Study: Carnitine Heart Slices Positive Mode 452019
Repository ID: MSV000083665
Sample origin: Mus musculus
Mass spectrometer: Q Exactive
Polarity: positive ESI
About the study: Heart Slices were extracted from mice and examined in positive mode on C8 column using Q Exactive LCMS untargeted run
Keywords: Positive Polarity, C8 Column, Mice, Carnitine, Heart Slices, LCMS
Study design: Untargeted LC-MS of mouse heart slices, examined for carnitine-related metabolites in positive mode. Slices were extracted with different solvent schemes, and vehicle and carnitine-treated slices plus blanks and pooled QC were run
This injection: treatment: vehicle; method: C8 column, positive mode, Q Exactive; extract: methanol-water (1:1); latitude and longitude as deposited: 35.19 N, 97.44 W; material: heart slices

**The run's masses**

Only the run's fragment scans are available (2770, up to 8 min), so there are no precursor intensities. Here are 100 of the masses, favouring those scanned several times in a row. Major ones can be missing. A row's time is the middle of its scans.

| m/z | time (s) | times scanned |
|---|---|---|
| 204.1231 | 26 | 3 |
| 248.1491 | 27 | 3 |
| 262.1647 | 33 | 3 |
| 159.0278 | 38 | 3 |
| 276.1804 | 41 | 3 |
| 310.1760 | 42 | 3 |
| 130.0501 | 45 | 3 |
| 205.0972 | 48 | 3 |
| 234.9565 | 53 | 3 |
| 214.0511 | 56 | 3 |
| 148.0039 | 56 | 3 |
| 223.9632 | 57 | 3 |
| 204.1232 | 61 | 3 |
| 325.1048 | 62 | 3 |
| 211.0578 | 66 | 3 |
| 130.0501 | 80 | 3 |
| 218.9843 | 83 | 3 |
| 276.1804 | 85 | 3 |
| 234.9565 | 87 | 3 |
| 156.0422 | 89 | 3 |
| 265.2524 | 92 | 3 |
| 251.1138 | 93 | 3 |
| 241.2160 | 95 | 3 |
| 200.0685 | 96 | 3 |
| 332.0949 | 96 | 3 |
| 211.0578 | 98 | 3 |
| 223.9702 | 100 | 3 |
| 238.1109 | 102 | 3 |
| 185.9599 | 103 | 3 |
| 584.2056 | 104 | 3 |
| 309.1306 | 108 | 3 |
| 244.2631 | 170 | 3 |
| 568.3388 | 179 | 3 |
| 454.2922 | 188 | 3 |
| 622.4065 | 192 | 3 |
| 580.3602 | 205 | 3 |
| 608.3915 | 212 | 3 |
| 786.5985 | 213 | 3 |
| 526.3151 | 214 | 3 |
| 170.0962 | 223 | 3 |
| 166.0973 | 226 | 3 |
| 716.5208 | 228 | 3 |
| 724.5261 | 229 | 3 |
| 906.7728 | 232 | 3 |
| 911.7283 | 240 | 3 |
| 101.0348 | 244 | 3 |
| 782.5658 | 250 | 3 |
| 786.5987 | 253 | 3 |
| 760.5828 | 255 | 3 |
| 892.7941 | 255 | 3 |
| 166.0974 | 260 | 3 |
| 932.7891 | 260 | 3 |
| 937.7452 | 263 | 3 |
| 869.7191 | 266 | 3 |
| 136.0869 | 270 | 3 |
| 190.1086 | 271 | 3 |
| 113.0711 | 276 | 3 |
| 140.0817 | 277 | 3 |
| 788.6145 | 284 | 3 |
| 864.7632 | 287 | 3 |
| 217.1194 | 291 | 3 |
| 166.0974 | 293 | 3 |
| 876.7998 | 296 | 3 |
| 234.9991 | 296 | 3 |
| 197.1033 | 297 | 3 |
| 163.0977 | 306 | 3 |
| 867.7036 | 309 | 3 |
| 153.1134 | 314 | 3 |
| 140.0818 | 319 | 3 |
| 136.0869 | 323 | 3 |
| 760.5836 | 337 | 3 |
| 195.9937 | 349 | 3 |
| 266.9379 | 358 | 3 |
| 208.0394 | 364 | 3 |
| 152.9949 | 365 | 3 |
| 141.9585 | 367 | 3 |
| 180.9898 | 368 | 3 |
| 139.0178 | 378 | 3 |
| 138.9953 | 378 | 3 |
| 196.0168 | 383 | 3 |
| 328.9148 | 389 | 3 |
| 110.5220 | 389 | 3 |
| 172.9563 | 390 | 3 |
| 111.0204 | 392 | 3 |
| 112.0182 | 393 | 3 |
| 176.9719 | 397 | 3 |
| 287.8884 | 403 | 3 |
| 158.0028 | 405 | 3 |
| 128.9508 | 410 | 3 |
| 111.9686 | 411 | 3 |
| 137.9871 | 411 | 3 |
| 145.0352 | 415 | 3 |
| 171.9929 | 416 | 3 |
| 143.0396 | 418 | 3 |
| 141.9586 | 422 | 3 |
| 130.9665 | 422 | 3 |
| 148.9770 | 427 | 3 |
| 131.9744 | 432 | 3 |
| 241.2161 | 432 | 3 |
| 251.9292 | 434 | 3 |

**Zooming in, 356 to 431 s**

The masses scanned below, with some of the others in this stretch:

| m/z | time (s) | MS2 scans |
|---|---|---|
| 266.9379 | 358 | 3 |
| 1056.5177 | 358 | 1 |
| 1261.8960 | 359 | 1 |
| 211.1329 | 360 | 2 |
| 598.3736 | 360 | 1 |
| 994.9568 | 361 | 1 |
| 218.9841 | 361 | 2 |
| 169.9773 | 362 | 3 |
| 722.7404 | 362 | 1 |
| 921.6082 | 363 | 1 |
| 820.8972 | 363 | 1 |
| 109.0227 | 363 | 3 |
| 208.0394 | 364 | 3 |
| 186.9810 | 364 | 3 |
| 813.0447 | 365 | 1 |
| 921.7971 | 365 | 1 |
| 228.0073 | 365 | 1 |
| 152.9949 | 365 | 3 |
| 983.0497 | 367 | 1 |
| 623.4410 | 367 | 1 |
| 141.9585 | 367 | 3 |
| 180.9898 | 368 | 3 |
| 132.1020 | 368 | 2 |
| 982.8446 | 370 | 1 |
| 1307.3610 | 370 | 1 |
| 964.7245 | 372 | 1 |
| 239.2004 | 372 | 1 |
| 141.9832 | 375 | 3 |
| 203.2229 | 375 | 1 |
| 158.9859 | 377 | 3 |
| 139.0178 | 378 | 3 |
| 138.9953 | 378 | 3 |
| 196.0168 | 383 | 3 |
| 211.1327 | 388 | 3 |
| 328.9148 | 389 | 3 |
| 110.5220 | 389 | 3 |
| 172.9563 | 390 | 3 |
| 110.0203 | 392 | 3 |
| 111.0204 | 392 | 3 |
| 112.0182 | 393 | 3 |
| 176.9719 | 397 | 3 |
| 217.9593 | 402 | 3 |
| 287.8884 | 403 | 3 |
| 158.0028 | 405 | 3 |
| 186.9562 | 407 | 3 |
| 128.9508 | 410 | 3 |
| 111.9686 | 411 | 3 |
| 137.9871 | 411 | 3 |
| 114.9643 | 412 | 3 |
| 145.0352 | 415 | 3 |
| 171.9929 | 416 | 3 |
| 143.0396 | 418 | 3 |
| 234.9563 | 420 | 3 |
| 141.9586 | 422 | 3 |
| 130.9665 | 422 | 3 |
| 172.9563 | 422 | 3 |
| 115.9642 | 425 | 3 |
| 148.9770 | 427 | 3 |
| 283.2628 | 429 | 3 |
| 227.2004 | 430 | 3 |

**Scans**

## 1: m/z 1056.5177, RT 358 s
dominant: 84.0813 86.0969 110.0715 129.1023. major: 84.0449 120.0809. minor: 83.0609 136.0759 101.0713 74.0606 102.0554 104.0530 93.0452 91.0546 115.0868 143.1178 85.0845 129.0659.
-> Fragments with one fitting formula: 129.0659 C5H9N2O2+, 120.0809 C8H10N+, 115.0868 C5H11N2O+, 110.0715 C5H8N3+, 102.0554 C4H8NO2+, 101.0713 C4H9N2O+, 93.0452 C5H5N2+, 91.0546 C7H7+, 86.0969 C5H12N+, 84.0813 C5H10N+, 84.0449 C4H6NO+, 83.0609 C4H7N2+, 74.0606 C3H8NO+. Commonly read as 120.0809 (phenylalanine immonium), 110.0715 (histidine immonium), 86.0969 (leucine or isoleucine immonium), though other structures fit. No formula scored well. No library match.

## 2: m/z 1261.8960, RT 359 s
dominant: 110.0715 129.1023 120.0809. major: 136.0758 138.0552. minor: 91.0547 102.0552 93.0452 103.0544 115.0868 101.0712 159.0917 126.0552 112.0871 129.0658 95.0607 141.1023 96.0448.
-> Fragments with one fitting formula: 159.0917 C10H11N2+, 138.0552 C7H8NO2+, 129.0658 C5H9N2O2+, 126.0552 C6H8NO2+, 120.0809 C8H10N+, 115.0868 C5H11N2O+, 112.0871 C5H10N3+, 110.0715 C5H8N3+, 103.0544 C8H7+, 102.0552 C4H8NO2+, 101.0712 C4H9N2O+, 96.0448 C5H6NO+, 95.0607 C5H7N2+, 93.0452 C5H5N2+, 91.0547 C7H7+. Commonly read as 120.0809 (phenylalanine immonium), 110.0715 (histidine immonium), 91.0547 (benzyl or tropylium), though other structures fit. No formula scored well. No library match.

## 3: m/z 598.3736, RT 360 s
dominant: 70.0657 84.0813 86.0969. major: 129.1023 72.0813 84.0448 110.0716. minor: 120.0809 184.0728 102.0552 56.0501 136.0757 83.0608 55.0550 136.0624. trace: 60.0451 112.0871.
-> Fragments with one fitting formula: 120.0809 C8H10N+, 110.0716 C5H8N3+, 102.0552 C4H8NO2+, 86.0969 C5H12N+, 84.0813 C5H10N+, 84.0448 C4H6NO+, 83.0608 C4H7N2+, 72.0813 C4H10N+, 70.0657 C4H8N+, 56.0501 C3H6N+, 55.0550 C4H7+. Commonly read as 120.0809 (phenylalanine immonium), 110.0716 (histidine immonium), 84.0813 (lysine or pipecolate immonium), though other structures fit. No formula scored well. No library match.

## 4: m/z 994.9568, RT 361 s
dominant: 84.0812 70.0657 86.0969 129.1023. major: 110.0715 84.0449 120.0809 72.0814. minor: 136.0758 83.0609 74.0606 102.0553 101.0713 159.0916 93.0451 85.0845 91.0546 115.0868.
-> Fragments with one fitting formula: 159.0916 C10H11N2+, 120.0809 C8H10N+, 115.0868 C5H11N2O+, 110.0715 C5H8N3+, 102.0553 C4H8NO2+, 101.0713 C4H9N2O+, 93.0451 C5H5N2+, 91.0546 C7H7+, 86.0969 C5H12N+, 84.0812 C5H10N+, 84.0449 C4H6NO+, 83.0609 C4H7N2+, 74.0606 C3H8NO+, 72.0814 C4H10N+, 70.0657 C4H8N+. Commonly read as 120.0809 (phenylalanine immonium), 110.0715 (histidine immonium), 86.0969 (leucine or isoleucine immonium), though other structures fit. No formula scored well. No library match.

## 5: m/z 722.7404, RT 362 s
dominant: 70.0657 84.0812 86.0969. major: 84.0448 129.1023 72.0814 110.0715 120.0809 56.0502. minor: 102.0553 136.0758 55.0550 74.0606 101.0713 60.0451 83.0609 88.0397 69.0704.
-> Fragments with one fitting formula: 120.0809 C8H10N+, 110.0715 C5H8N3+, 102.0553 C4H8NO2+, 101.0713 C4H9N2O+, 88.0397 C3H6NO2+, 86.0969 C5H12N+, 84.0812 C5H10N+, 84.0448 C4H6NO+, 83.0609 C4H7N2+, 74.0606 C3H8NO+, 72.0814 C4H10N+, 70.0657 C4H8N+, 69.0704 C5H9+, 60.0451 C2H6NO+, 56.0502 C3H6N+, 55.0550 C4H7+. Commonly read as 120.0809 (phenylalanine immonium), 110.0715 (histidine immonium), 84.0812 (lysine or pipecolate immonium), though other structures fit. Candidate ion formulas, none certain: C47H96NO3+, score 0.36. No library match.

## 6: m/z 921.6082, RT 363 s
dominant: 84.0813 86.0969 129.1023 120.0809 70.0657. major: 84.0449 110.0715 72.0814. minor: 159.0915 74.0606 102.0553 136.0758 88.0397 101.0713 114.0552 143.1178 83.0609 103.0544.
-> Fragments with one fitting formula: 159.0915 C10H11N2+, 120.0809 C8H10N+, 114.0552 C5H8NO2+, 110.0715 C5H8N3+, 103.0544 C8H7+, 102.0553 C4H8NO2+, 101.0713 C4H9N2O+, 88.0397 C3H6NO2+, 86.0969 C5H12N+, 84.0813 C5H10N+, 84.0449 C4H6NO+, 83.0609 C4H7N2+, 74.0606 C3H8NO+, 72.0814 C4H10N+, 70.0657 C4H8N+. Commonly read as 120.0809 (phenylalanine immonium), 110.0715 (histidine immonium), 86.0969 (leucine or isoleucine immonium), though other structures fit. No formula scored well. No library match.

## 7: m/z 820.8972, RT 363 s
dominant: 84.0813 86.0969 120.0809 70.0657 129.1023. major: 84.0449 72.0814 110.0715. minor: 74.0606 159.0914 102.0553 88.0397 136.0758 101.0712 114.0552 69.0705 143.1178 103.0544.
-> Fragments with one fitting formula: 159.0914 C10H11N2+, 120.0809 C8H10N+, 114.0552 C5H8NO2+, 110.0715 C5H8N3+, 103.0544 C8H7+, 102.0553 C4H8NO2+, 101.0712 C4H9N2O+, 88.0397 C3H6NO2+, 86.0969 C5H12N+, 84.0813 C5H10N+, 84.0449 C4H6NO+, 74.0606 C3H8NO+, 72.0814 C4H10N+, 70.0657 C4H8N+, 69.0705 C5H9+. Commonly read as 120.0809 (phenylalanine immonium), 110.0715 (histidine immonium), 86.0969 (leucine or isoleucine immonium), though other structures fit. No formula scored well. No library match.

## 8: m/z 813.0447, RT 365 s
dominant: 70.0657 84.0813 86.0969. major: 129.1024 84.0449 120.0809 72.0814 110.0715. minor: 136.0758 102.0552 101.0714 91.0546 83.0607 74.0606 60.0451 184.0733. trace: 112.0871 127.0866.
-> Fragments with one fitting formula: 120.0809 C8H10N+, 110.0715 C5H8N3+, 102.0552 C4H8NO2+, 101.0714 C4H9N2O+, 91.0546 C7H7+, 86.0969 C5H12N+, 84.0813 C5H10N+, 84.0449 C4H6NO+, 83.0607 C4H7N2+, 74.0606 C3H8NO+, 72.0814 C4H10N+, 70.0657 C4H8N+, 60.0451 C2H6NO+. Commonly read as 120.0809 (phenylalanine immonium), 110.0715 (histidine immonium), 84.0813 (lysine or pipecolate immonium), though other structures fit. No formula scored well. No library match.

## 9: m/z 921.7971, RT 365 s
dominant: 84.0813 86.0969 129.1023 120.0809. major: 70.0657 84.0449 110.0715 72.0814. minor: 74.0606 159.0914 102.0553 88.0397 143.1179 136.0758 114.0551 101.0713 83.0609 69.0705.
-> Fragments with one fitting formula: 159.0914 C10H11N2+, 120.0809 C8H10N+, 114.0551 C5H8NO2+, 110.0715 C5H8N3+, 102.0553 C4H8NO2+, 101.0713 C4H9N2O+, 88.0397 C3H6NO2+, 86.0969 C5H12N+, 84.0813 C5H10N+, 84.0449 C4H6NO+, 83.0609 C4H7N2+, 74.0606 C3H8NO+, 72.0814 C4H10N+, 70.0657 C4H8N+, 69.0705 C5H9+. Commonly read as 120.0809 (phenylalanine immonium), 110.0715 (histidine immonium), 86.0969 (leucine or isoleucine immonium), though other structures fit. No formula scored well. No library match.

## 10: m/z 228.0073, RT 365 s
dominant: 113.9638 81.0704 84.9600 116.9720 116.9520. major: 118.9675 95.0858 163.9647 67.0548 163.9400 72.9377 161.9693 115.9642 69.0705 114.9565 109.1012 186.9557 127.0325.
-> Reads as inorganic or metal-containing ion. (p = 0.80)

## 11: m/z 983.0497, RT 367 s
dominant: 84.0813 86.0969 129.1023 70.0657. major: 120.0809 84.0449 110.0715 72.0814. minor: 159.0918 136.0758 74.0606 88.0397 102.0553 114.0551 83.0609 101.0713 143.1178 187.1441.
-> Fragments with one fitting formula: 159.0918 C10H11N2+, 120.0809 C8H10N+, 114.0551 C5H8NO2+, 110.0715 C5H8N3+, 102.0553 C4H8NO2+, 101.0713 C4H9N2O+, 88.0397 C3H6NO2+, 86.0969 C5H12N+, 84.0813 C5H10N+, 84.0449 C4H6NO+, 83.0609 C4H7N2+, 74.0606 C3H8NO+, 72.0814 C4H10N+, 70.0657 C4H8N+. Commonly read as 120.0809 (phenylalanine immonium), 110.0715 (histidine immonium), 86.0969 (leucine or isoleucine immonium), though other structures fit. No formula scored well. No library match.

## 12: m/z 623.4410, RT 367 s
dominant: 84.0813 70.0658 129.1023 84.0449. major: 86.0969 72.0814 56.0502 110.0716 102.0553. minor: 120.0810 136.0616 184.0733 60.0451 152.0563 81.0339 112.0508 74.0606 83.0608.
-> Fragments with one fitting formula: 120.0810 C8H10N+, 112.0508 C4H6N3O+, 110.0716 C5H8N3+, 102.0553 C4H8NO2+, 86.0969 C5H12N+, 84.0813 C5H10N+, 84.0449 C4H6NO+, 83.0608 C4H7N2+, 81.0339 C5H5O+, 74.0606 C3H8NO+, 72.0814 C4H10N+, 70.0658 C4H8N+, 60.0451 C2H6NO+, 56.0502 C3H6N+. Commonly read as 120.0810 (phenylalanine immonium), 110.0716 (histidine immonium), 84.0813 (lysine or pipecolate immonium), though other structures fit. No formula scored well. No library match.

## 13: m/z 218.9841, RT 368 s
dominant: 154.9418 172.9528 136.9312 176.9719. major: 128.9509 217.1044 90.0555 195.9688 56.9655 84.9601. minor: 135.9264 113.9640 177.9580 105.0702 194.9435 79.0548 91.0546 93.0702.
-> Reads as inorganic or metal-containing ion. (p = 0.80)

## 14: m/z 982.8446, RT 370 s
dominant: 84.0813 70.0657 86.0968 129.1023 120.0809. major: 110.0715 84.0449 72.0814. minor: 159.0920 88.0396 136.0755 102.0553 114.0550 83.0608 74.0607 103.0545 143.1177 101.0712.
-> Fragments with one fitting formula: 159.0920 C10H11N2+, 120.0809 C8H10N+, 114.0550 C5H8NO2+, 110.0715 C5H8N3+, 103.0545 C8H7+, 102.0553 C4H8NO2+, 101.0712 C4H9N2O+, 88.0396 C3H6NO2+, 86.0968 C5H12N+, 84.0813 C5H10N+, 84.0449 C4H6NO+, 83.0608 C4H7N2+, 74.0607 C3H8NO+, 72.0814 C4H10N+, 70.0657 C4H8N+. Commonly read as 120.0809 (phenylalanine immonium), 110.0715 (histidine immonium), 86.0968 (leucine or isoleucine immonium), though other structures fit. No formula scored well. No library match.

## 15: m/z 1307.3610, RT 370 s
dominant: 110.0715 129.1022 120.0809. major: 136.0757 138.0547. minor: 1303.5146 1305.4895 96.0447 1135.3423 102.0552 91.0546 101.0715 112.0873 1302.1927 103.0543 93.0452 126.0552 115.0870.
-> Fragments with one fitting formula: 126.0552 C6H8NO2+, 120.0809 C8H10N+, 115.0870 C5H11N2O+, 112.0873 C5H10N3+, 110.0715 C5H8N3+, 103.0543 C8H7+, 102.0552 C4H8NO2+, 101.0715 C4H9N2O+, 96.0447 C5H6NO+, 93.0452 C5H5N2+, 91.0546 C7H7+. Commonly read as 120.0809 (phenylalanine immonium), 110.0715 (histidine immonium), though other structures fit. No formula scored well. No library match.

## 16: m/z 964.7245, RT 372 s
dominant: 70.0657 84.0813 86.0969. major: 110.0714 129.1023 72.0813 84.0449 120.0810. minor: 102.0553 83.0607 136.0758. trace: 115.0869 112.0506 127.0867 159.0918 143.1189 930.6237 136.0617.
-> Fragments with one fitting formula: 120.0810 C8H10N+, 110.0714 C5H8N3+, 102.0553 C4H8NO2+, 86.0969 C5H12N+, 84.0813 C5H10N+, 84.0449 C4H6NO+, 83.0607 C4H7N2+, 72.0813 C4H10N+, 70.0657 C4H8N+. Commonly read as 120.0810 (phenylalanine immonium), 110.0714 (histidine immonium), 86.0969 (leucine or isoleucine immonium), though other structures fit. No formula scored well. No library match.

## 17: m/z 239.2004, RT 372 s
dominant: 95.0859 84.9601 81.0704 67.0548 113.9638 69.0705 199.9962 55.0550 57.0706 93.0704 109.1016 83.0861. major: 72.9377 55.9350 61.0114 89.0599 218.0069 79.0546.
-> The ion is C15H27O2+. (p = 0.99).
Annotated peaks:
- 109.1016: C8H13+ (C7H14O2 lost)
- 95.0859: C7H11+ (C8H16O2 lost)
- 93.0704: C7H9+ (C8H18O2 lost)
- 83.0861: C6H11+ (C9H16O2 lost)
- 81.0704: C6H9+ (C9H18O2 lost)
- 79.0546: C6H7+ (C9H20O2 lost)
- 69.0705: C5H9+ (C10H18O2 lost)
- 67.0548: C5H7+ (C10H20O2 lost)
- 57.0706: C4H9+ (C11H18O2 lost)
- 55.0550: C4H7+ (C11H20O2 lost)

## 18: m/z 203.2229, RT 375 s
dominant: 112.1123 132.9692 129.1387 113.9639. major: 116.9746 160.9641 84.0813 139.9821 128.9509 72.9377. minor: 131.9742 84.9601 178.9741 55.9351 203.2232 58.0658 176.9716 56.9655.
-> The ion is C10H27N4+. Some main peaks are unassigned, so the spectrum may be mixed.

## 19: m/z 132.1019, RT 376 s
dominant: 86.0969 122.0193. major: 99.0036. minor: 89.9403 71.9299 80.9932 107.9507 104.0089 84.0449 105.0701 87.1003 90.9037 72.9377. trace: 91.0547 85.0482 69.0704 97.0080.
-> C6H14NO2+; most likely C6H13NO2 as [M+H]+. No structure assigned. Some main peaks are unassigned, so the spectrum may be mixed.

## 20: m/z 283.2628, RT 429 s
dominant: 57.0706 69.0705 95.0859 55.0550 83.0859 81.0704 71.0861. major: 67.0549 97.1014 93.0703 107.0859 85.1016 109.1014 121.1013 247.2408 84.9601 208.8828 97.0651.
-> Level 3: C18H34O2 | [M+H]+ | FA 18:1 or isomer. The chain is known only by its carbons and double bonds. (fatty acid).
Annotated peaks:
- 121.1013: C9H13+
- 109.1014: C8H13+ (C10H22O2 lost)
- 107.0859: C8H11+
- 97.1014: C7H13+ (C11H22O2 lost)
- 97.0651: C6H9O+ (C12H26O lost)
- 95.0859: C7H11+ (C11H24O2 lost)
- 93.0703: C7H9+
- 85.1016: C6H13+ (C12H22O2 lost)
- 83.0859: C6H11+
- 81.0704: C6H9+
- 71.0861: C5H11+
- 69.0705: C5H9+
- 67.0549: C5H7+
- 57.0706: C4H9+
- 55.0550: C4H7+

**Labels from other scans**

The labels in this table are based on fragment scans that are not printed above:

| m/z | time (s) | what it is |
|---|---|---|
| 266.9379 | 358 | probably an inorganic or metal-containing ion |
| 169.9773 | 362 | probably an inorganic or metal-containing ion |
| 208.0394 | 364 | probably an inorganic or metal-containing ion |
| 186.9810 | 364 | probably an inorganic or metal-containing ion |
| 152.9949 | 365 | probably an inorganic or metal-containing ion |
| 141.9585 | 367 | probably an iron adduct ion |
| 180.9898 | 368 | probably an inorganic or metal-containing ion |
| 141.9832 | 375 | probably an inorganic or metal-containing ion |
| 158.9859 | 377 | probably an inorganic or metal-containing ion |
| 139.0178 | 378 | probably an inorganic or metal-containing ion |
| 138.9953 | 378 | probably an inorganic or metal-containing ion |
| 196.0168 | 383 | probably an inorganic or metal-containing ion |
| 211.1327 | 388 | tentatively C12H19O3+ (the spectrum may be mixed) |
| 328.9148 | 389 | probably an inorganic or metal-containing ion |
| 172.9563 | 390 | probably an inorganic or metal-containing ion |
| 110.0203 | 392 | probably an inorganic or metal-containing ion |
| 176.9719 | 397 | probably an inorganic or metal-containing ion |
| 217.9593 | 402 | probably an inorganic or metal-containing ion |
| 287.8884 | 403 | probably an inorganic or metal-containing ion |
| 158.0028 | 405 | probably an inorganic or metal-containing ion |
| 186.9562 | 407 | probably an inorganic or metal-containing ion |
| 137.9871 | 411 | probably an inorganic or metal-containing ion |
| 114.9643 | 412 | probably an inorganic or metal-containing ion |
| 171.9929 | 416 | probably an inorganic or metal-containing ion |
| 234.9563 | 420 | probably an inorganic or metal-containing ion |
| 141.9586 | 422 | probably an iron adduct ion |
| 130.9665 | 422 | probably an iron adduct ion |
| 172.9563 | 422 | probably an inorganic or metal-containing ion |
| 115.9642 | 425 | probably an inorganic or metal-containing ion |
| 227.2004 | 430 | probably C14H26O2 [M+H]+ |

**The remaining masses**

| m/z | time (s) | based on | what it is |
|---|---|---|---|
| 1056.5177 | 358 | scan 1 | not assigned |
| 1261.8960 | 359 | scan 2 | not assigned |
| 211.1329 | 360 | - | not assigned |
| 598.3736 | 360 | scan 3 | not assigned |
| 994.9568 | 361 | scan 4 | not assigned |
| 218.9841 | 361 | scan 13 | probably an inorganic or metal-containing ion |
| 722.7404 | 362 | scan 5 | not assigned |
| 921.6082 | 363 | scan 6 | not assigned |
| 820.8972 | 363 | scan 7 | not assigned |
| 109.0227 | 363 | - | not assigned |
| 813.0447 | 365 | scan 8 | not assigned |
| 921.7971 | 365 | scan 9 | not assigned |
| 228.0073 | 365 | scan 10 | probably an inorganic or metal-containing ion |
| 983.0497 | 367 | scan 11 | not assigned |
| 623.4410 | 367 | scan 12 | not assigned |
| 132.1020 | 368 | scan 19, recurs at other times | probably C6H13NO2 [M+H]+ (the spectrum may be mixed) (perhaps background, or a peak's tail) |
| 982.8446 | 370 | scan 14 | not assigned |
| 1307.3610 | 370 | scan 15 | not assigned |
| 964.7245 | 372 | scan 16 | not assigned |
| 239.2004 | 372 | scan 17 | C15H27O2+ |
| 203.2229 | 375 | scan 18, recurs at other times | probably C10H27N4+ (the spectrum may be mixed) (perhaps background, or a peak's tail) |
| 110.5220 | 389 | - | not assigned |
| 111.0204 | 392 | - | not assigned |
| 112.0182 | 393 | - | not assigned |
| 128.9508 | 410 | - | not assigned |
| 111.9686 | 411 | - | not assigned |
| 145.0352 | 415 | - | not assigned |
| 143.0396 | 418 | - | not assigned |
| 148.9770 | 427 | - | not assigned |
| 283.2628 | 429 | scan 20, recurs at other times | tentatively FA 18:1 or an isomer, C18H34O2 [M+H]+ (perhaps background, or a peak's tail) |